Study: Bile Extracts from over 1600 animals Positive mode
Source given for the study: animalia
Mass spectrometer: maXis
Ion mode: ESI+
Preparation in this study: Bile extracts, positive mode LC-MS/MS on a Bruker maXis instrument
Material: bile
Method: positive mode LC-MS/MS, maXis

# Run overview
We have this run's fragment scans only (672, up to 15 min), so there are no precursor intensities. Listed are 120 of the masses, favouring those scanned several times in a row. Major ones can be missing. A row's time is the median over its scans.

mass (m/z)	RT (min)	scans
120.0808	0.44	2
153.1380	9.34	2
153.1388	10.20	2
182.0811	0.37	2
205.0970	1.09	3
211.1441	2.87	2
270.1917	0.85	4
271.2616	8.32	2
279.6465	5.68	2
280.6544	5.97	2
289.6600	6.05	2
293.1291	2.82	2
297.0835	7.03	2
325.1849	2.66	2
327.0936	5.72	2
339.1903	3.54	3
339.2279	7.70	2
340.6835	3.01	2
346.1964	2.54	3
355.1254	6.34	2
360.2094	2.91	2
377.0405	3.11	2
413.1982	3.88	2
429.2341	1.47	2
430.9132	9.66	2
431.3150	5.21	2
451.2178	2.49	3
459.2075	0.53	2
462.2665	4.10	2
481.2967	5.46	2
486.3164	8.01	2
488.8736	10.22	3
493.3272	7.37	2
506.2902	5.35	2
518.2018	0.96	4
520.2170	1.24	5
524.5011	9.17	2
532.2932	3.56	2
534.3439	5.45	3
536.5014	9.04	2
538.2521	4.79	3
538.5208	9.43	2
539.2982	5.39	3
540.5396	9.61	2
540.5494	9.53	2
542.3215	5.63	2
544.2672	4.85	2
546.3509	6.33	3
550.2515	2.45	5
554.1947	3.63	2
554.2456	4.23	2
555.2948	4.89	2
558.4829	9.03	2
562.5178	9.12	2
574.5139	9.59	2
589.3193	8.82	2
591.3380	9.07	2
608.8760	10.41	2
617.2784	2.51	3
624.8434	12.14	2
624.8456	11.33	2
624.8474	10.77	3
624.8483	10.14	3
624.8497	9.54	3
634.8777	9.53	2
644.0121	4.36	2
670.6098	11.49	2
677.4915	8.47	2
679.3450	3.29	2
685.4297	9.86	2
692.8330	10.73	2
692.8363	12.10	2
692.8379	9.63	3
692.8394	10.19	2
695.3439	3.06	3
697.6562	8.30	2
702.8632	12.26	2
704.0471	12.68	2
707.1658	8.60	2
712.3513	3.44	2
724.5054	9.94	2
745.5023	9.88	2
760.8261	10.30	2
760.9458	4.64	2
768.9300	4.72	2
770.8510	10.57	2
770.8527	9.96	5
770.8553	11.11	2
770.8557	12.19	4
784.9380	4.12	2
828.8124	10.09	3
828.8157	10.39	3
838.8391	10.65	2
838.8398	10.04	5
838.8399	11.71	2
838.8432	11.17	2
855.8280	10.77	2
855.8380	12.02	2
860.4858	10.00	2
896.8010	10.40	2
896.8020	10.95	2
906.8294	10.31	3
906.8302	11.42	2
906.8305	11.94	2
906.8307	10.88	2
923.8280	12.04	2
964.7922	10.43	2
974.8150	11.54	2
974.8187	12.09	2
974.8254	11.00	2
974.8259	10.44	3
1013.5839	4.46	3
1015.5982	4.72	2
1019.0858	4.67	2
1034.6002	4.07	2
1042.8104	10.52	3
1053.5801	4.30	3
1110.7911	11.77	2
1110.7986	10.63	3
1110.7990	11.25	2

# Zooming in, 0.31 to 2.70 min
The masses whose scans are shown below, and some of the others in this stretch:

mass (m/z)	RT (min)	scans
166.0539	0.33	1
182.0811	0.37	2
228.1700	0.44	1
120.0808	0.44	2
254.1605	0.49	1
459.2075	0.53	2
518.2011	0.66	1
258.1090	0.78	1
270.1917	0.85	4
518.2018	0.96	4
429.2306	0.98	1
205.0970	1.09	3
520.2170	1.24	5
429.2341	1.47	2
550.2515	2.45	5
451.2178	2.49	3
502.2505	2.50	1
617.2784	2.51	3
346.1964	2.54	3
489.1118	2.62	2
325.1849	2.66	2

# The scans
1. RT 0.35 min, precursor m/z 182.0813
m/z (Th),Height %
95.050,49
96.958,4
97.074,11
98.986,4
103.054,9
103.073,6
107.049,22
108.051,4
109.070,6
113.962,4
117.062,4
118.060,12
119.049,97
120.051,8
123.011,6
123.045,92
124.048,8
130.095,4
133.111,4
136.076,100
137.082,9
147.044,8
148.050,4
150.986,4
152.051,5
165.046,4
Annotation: [M+H]+ of C9H11NO3. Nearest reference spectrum Tyrosine, NC(Cc1ccc(O)cc1)C(=O)O; the fit is partial, so an isomer is as likely. The spectrum does not separate it from o-Tyrosine (NC(Cc1ccccc1O)C(=O)O). Compound class: Organic acids and derivatives > Carboxylic acids and derivatives.
Peak assignments:
95.050: C6H7O+ (loss of C3H5NO2)
103.054: C8H7+ (loss of CH5NO3)
119.049: C8H7O+ (loss of CH5NO2)
123.045: C7H7O2+ (loss of C2H5NO)
136.076: C8H10NO+ (loss of CH2O2)
147.044: C9H7O2+ (loss of H2O + NH3)

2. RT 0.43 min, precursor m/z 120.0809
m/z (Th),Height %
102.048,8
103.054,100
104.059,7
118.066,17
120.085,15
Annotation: The ion is C8H10N+. Estimated probability 1.00.
Peak assignments:
103.054: C8H7+ (loss of NH3)

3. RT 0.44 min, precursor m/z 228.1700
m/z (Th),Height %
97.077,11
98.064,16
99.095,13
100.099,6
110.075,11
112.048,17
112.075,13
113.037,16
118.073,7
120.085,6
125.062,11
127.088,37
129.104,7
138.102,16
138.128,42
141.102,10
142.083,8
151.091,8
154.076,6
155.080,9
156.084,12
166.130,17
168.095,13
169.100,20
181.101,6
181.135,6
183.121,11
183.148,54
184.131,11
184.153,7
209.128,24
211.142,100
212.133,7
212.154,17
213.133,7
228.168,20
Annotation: Tentative composition C11H22N3O2+. This spectrum alone may not be enough to confirm it.

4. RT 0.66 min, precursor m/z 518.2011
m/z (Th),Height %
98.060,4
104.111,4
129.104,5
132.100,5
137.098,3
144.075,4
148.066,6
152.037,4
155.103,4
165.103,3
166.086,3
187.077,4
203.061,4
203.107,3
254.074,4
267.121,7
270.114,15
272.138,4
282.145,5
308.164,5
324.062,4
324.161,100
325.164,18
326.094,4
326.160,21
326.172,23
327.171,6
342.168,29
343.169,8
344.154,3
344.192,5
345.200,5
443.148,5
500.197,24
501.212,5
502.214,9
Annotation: [M+H]+ of C26H31NO10; a weak lead is Naltrexone-3-glucuronide, O=C(O)C1OC(Oc2ccc3c4c2OC2C(=O)CCC5(O)C(C3)N(CC3CC3)CCC425)C(O)C(O)C1O or something close to it. Estimated probability 0.51. Likely class: Phenanthrenes and derivatives.
Chance of each structure for C26H31NO10 [M+H]+:
Naltrexone-3-glucuronide, O=C(O)C1OC(Oc2ccc3c4c2OC2C(=O)CCC5(O)C(C3)N(CC3CC3)CCC425)C(O)C(O)C1O 0.38
O=C(O)C1OC(OC23CCC(=O)C4Oc5c(O)ccc6c5C42CCN(CC2CC2)C3C6)C(O)C(O)C1O (in silico) 0.07
something else 0.55
Peak assignments:
267.121: C14H19O5+
270.114: C16H16NO3+
308.164: C20H22NO2+
324.161: C20H22NO3+ (loss of C6H10O7)
326.160: C16H24NO6+ (loss of C10H8O4)
326.172: C17H26O6+•
342.168: C17H26O7+•

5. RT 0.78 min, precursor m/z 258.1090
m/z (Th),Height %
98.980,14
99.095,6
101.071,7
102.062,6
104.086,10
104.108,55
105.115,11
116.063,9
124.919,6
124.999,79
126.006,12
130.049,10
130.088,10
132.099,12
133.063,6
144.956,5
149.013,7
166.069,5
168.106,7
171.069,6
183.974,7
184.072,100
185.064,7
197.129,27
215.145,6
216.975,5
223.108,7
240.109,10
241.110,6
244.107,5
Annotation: The ion is C8H21NO6P+. This scan alone may not settle the call.

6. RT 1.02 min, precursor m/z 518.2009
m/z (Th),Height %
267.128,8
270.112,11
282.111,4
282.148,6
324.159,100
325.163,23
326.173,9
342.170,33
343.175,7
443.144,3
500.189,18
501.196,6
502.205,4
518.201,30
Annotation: [M+H]+ of C26H31NO10; a weak lead is Naltrexone-3-glucuronide, O=C(O)C1OC(Oc2ccc3c4c2OC2C(=O)CCC5(O)C(C3)N(CC3CC3)CCC425)C(O)C(O)C1O or something close to it. Estimated probability 0.51. Likely class: Phenanthrenes and derivatives.
Chance of each structure for C26H31NO10 [M+H]+:
Naltrexone-3-glucuronide, O=C(O)C1OC(Oc2ccc3c4c2OC2C(=O)CCC5(O)C(C3)N(CC3CC3)CCC425)C(O)C(O)C1O 0.38
O=C(O)C1OC(OC23CCC(=O)C4Oc5c(O)ccc6c5C42CCN(CC2CC2)C3C6)C(O)C(O)C1O (in silico) 0.07
something else 0.55
Peak assignments:
270.112: C16H16NO3+
282.148: C18H20NO2+
324.159: C20H22NO3+ (loss of C6H10O7)
342.170: C20H24NO4+ (loss of C6H8O6)
500.189: C26H30NO9+ (loss of H2O)
518.201: C26H32NO10+ precursor

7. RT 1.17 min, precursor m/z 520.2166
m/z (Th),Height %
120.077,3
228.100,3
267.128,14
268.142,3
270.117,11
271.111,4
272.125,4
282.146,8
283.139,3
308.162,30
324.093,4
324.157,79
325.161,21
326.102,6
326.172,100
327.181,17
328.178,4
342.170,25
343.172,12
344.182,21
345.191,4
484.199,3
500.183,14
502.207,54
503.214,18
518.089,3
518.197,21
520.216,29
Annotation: Ion C26H34NO10+, likely [M+H]+ of C26H33NO10; structure open. Estimated probability 0.83. Likely class: Phenanthrenes and derivatives.
Chance of each structure for C26H33NO10 [M+H]+:
O=C(O)C1OC(Oc2ccc3c4c2OC2C(O)CCC5(O)C(C3)N(CC3CC3)CCC425)C(O)C(O)C1O 0.17
something else 0.83
Peak assignments:
270.117: C9H20NO8+
308.162: C17H24O5+•
324.093: C11H18NO10+ (loss of C15H16)
324.157: C17H24O6+•
326.102: C18H16NO5+ (loss of C8H18O5)
326.172: C17H26O6+•
327.181: C17H27O6+ (loss of C9H7NO4)
342.170: C20H24NO4+ (loss of C6H10O6)
344.182: C17H28O7+•
345.191: C17H29O7+ (loss of C9H5NO3)
502.207: C26H32NO9+ (loss of H2O)
503.214: C26H33NO9+•
520.216: C26H34NO10+ precursor

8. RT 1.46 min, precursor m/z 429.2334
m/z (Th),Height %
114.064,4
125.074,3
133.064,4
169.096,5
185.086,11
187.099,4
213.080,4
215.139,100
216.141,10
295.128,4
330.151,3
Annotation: Ion C19H33N4O7+, likely [M+H]+ of C19H32N4O7; structure open. Estimated probability 0.91. Likely class: Polypeptides.
Chance of each structure for C19H32N4O7 [M+H]+:
CC(C)C(N)C(=O)NC(CC(=O)O)C(=O)N1CCCC1C(=O)NC(C(=O)O)C(C)C (in silico) 0.14
CC(C)C(NC(=O)C1CCCN1C(=O)C(NC(=O)C(N)CC(=O)O)C(C)C)C(=O)O (in silico) 0.03
something else 0.83
Peak assignments:
169.096: C8H13N2O2+
187.099: C10H11N4+
215.139: C10H19N2O3+

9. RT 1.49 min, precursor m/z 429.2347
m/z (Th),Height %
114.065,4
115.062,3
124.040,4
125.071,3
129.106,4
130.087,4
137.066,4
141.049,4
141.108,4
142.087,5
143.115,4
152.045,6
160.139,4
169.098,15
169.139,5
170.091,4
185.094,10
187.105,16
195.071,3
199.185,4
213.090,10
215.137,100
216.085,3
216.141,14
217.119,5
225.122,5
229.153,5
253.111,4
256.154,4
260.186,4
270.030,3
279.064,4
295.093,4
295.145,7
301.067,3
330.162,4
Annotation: The ion is C19H33N4O7+. This scan alone may not settle the call. Some main peaks are unassigned, so the spectrum may be mixed.

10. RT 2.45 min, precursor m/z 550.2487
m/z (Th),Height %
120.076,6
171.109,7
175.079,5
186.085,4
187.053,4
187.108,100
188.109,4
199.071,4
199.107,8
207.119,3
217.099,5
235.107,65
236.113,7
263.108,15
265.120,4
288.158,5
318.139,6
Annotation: Ion C25H36N5O9+, likely [M+H]+ of C25H35N5O9; structure open. Estimated probability 0.94. Likely class: Polypeptides.
Chance of each structure for C25H35N5O9 [M+H]+:
CC(NC(=O)C1CCCN1C(=O)C(NC(=O)C(Cc1ccccc1)NC(=O)C(N)CC(=O)O)C(C)O)C(=O)O (in silico) 0.21
something else 0.79
Peak assignments:
120.076: C3H10N3O2+
187.108: C8H15N2O3+
199.107: C9H15N2O3+
235.107: C12H15N2O3+
263.108: C18H15O2+

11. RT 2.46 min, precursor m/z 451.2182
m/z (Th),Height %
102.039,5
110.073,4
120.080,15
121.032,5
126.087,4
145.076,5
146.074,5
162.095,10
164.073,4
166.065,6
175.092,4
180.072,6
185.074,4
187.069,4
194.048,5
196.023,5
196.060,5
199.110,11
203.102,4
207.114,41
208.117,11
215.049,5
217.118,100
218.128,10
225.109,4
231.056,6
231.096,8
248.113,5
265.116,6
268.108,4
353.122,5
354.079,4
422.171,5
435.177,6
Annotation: Ion C21H31N4O7+, likely [M+H]+ of C21H30N4O7; structure open. Estimated probability 0.91. Likely class: Polypeptides.
Chance of each structure for C21H30N4O7 [M+H]+:
CC(O)C(NC(=O)C1CCCN1C(=O)C(Cc1ccccc1)NC(=O)C(N)CO)C(=O)O (in silico) 0.21
something else 0.79
Peak assignments:
120.080: C8H10N+
145.076: C9H9N2+
166.065: C12H8N+
196.060: C9H10NO4+
199.110: C12H13N3+•
203.102: C8H15N2O4+
207.114: C11H15N2O2+
217.118: C9H17N2O4+
218.128: C12H16N3O+
225.109: C7H17N2O6+
231.096: C9H15N2O5+
248.113: C10H18NO6+

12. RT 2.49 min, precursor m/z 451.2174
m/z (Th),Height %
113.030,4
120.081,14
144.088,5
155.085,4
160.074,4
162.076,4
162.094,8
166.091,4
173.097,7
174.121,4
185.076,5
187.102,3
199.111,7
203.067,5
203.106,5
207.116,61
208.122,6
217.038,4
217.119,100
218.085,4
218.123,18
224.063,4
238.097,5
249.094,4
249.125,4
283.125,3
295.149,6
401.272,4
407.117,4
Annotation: Ion C21H31N4O7+, likely [M+H]+ of C21H30N4O7; structure open. Estimated probability 0.95. Likely class: Polypeptides.
Chance of each structure for C21H30N4O7 [M+H]+:
CC(O)C(NC(=O)C1CCCN1C(=O)C(Cc1ccccc1)NC(=O)C(N)CO)C(=O)O (in silico) 0.21
something else 0.79
Peak assignments:
120.081: C8H10N+
173.097: C12H13O+
185.076: C4H13N2O6+
199.111: C14H15O+
203.067: C7H11N2O5+
203.106: C13H15O2+
207.116: C16H15+
217.119: C9H17N2O4+
238.097: C14H12N3O+
295.149: C11H23N2O7+ (loss of C10H8N2)

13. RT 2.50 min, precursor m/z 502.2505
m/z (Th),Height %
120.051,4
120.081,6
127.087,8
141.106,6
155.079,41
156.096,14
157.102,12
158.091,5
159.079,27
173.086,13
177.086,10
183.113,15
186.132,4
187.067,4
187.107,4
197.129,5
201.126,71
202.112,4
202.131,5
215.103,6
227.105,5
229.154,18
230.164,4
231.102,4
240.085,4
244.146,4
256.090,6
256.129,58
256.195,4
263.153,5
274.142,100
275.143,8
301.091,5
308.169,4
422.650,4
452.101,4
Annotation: Tentative composition C21H36N5O9+. Estimated probability 0.60.
Chance of each structure for C21H35N5O9 [M+H]+:
CC(C)CC(NC(=O)C(N)CC(=O)O)C(=O)N1CCCC1C(=O)NCC(=O)NC(C(=O)O)C(C)O (in silico) 0.12
something else 0.88
Peak assignments:
120.081: C8H10N+
127.087: C6H11N2O+
155.079: C5H9N5O+•
157.102: C12H13+
158.091: C6H12N3O2+
159.079: C9H9N3+•
177.086: C6H13N2O4+
183.113: C9H15N2O2+
187.107: C8H15N2O3+
197.129: C10H17N2O2+
201.126: C14H17O+
215.103: C9H15N2O4+
229.154: C11H21N2O3+
230.164: C14H20N3+
231.102: C14H15O3+
256.129: C11H18N3O4+
263.153: C18H19N2+
301.091: C13H17O8+

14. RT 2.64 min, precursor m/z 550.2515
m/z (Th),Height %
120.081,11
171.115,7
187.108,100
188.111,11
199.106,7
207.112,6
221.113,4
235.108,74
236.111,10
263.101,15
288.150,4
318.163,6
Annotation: Ion C25H36N5O9+, likely [M+H]+ of C25H35N5O9; structure open. Estimated probability 0.97. Likely class: Polypeptides.
Chance of each structure for C25H35N5O9 [M+H]+:
CC(NC(=O)C1CCCN1C(=O)C(NC(=O)C(Cc1ccccc1)NC(=O)C(N)CC(=O)O)C(C)O)C(=O)O (in silico) 0.21
something else 0.79
Peak assignments:
120.081: C8H10N+
187.108: C8H15N2O3+
221.113: C8H17N2O5+
235.108: C12H15N2O3+
318.163: C8H24N5O8+

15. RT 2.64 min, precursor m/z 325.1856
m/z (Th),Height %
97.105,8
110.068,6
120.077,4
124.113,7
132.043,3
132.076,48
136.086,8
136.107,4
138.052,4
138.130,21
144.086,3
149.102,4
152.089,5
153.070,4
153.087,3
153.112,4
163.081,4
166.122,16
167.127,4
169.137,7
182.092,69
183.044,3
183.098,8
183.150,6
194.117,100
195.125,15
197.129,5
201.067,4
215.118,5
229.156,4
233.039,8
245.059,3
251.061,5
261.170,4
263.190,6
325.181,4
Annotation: Small ions: 124.113 C8H14N+. Formula candidates: C15H25N4O4+, score 0.15. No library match.

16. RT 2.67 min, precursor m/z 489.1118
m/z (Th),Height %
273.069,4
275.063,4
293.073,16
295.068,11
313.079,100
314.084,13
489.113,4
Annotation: Tentative composition C20H20F3N2O9+. Estimated probability 0.53. Likely class: Organooxygen compounds.
Chance of each structure for C20H19F3N2O9 [M+H]+:
Cc1c(Nc2ncc(O)cc2C(=O)OC2OC(C(=O)O)C(O)C(O)C2O)cccc1C(F)(F)F 0.14
something else 0.86

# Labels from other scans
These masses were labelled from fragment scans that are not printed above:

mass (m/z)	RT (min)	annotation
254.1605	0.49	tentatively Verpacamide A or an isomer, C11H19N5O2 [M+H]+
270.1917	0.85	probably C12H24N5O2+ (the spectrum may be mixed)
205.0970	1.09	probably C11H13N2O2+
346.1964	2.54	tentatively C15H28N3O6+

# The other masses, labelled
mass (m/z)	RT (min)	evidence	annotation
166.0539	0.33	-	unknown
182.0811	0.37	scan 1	tentatively Tyrosine or an isomer, C9H11NO3 [M+H]+
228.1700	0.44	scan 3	tentatively C11H22N3O2+
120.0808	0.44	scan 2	C8H10N+
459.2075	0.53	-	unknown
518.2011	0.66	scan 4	tentatively Naltrexone-3-glucuronide or an isomer, C26H31NO10 [M+H]+
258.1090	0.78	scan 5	probably C8H21NO6P+
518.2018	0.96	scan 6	tentatively Naltrexone-3-glucuronide or an isomer, C26H31NO10 [M+H]+
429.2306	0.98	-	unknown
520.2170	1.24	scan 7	probably C26H33NO10 [M+H]+
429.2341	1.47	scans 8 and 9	probably C19H32N4O7 [M+H]+
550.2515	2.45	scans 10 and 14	probably C25H35N5O9 [M+H]+
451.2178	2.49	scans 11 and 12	probably C21H30N4O7 [M+H]+
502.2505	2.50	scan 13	tentatively C21H36N5O9+
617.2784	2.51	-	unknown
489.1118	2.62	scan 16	tentatively C20H20F3N2O9+
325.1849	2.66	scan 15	unknown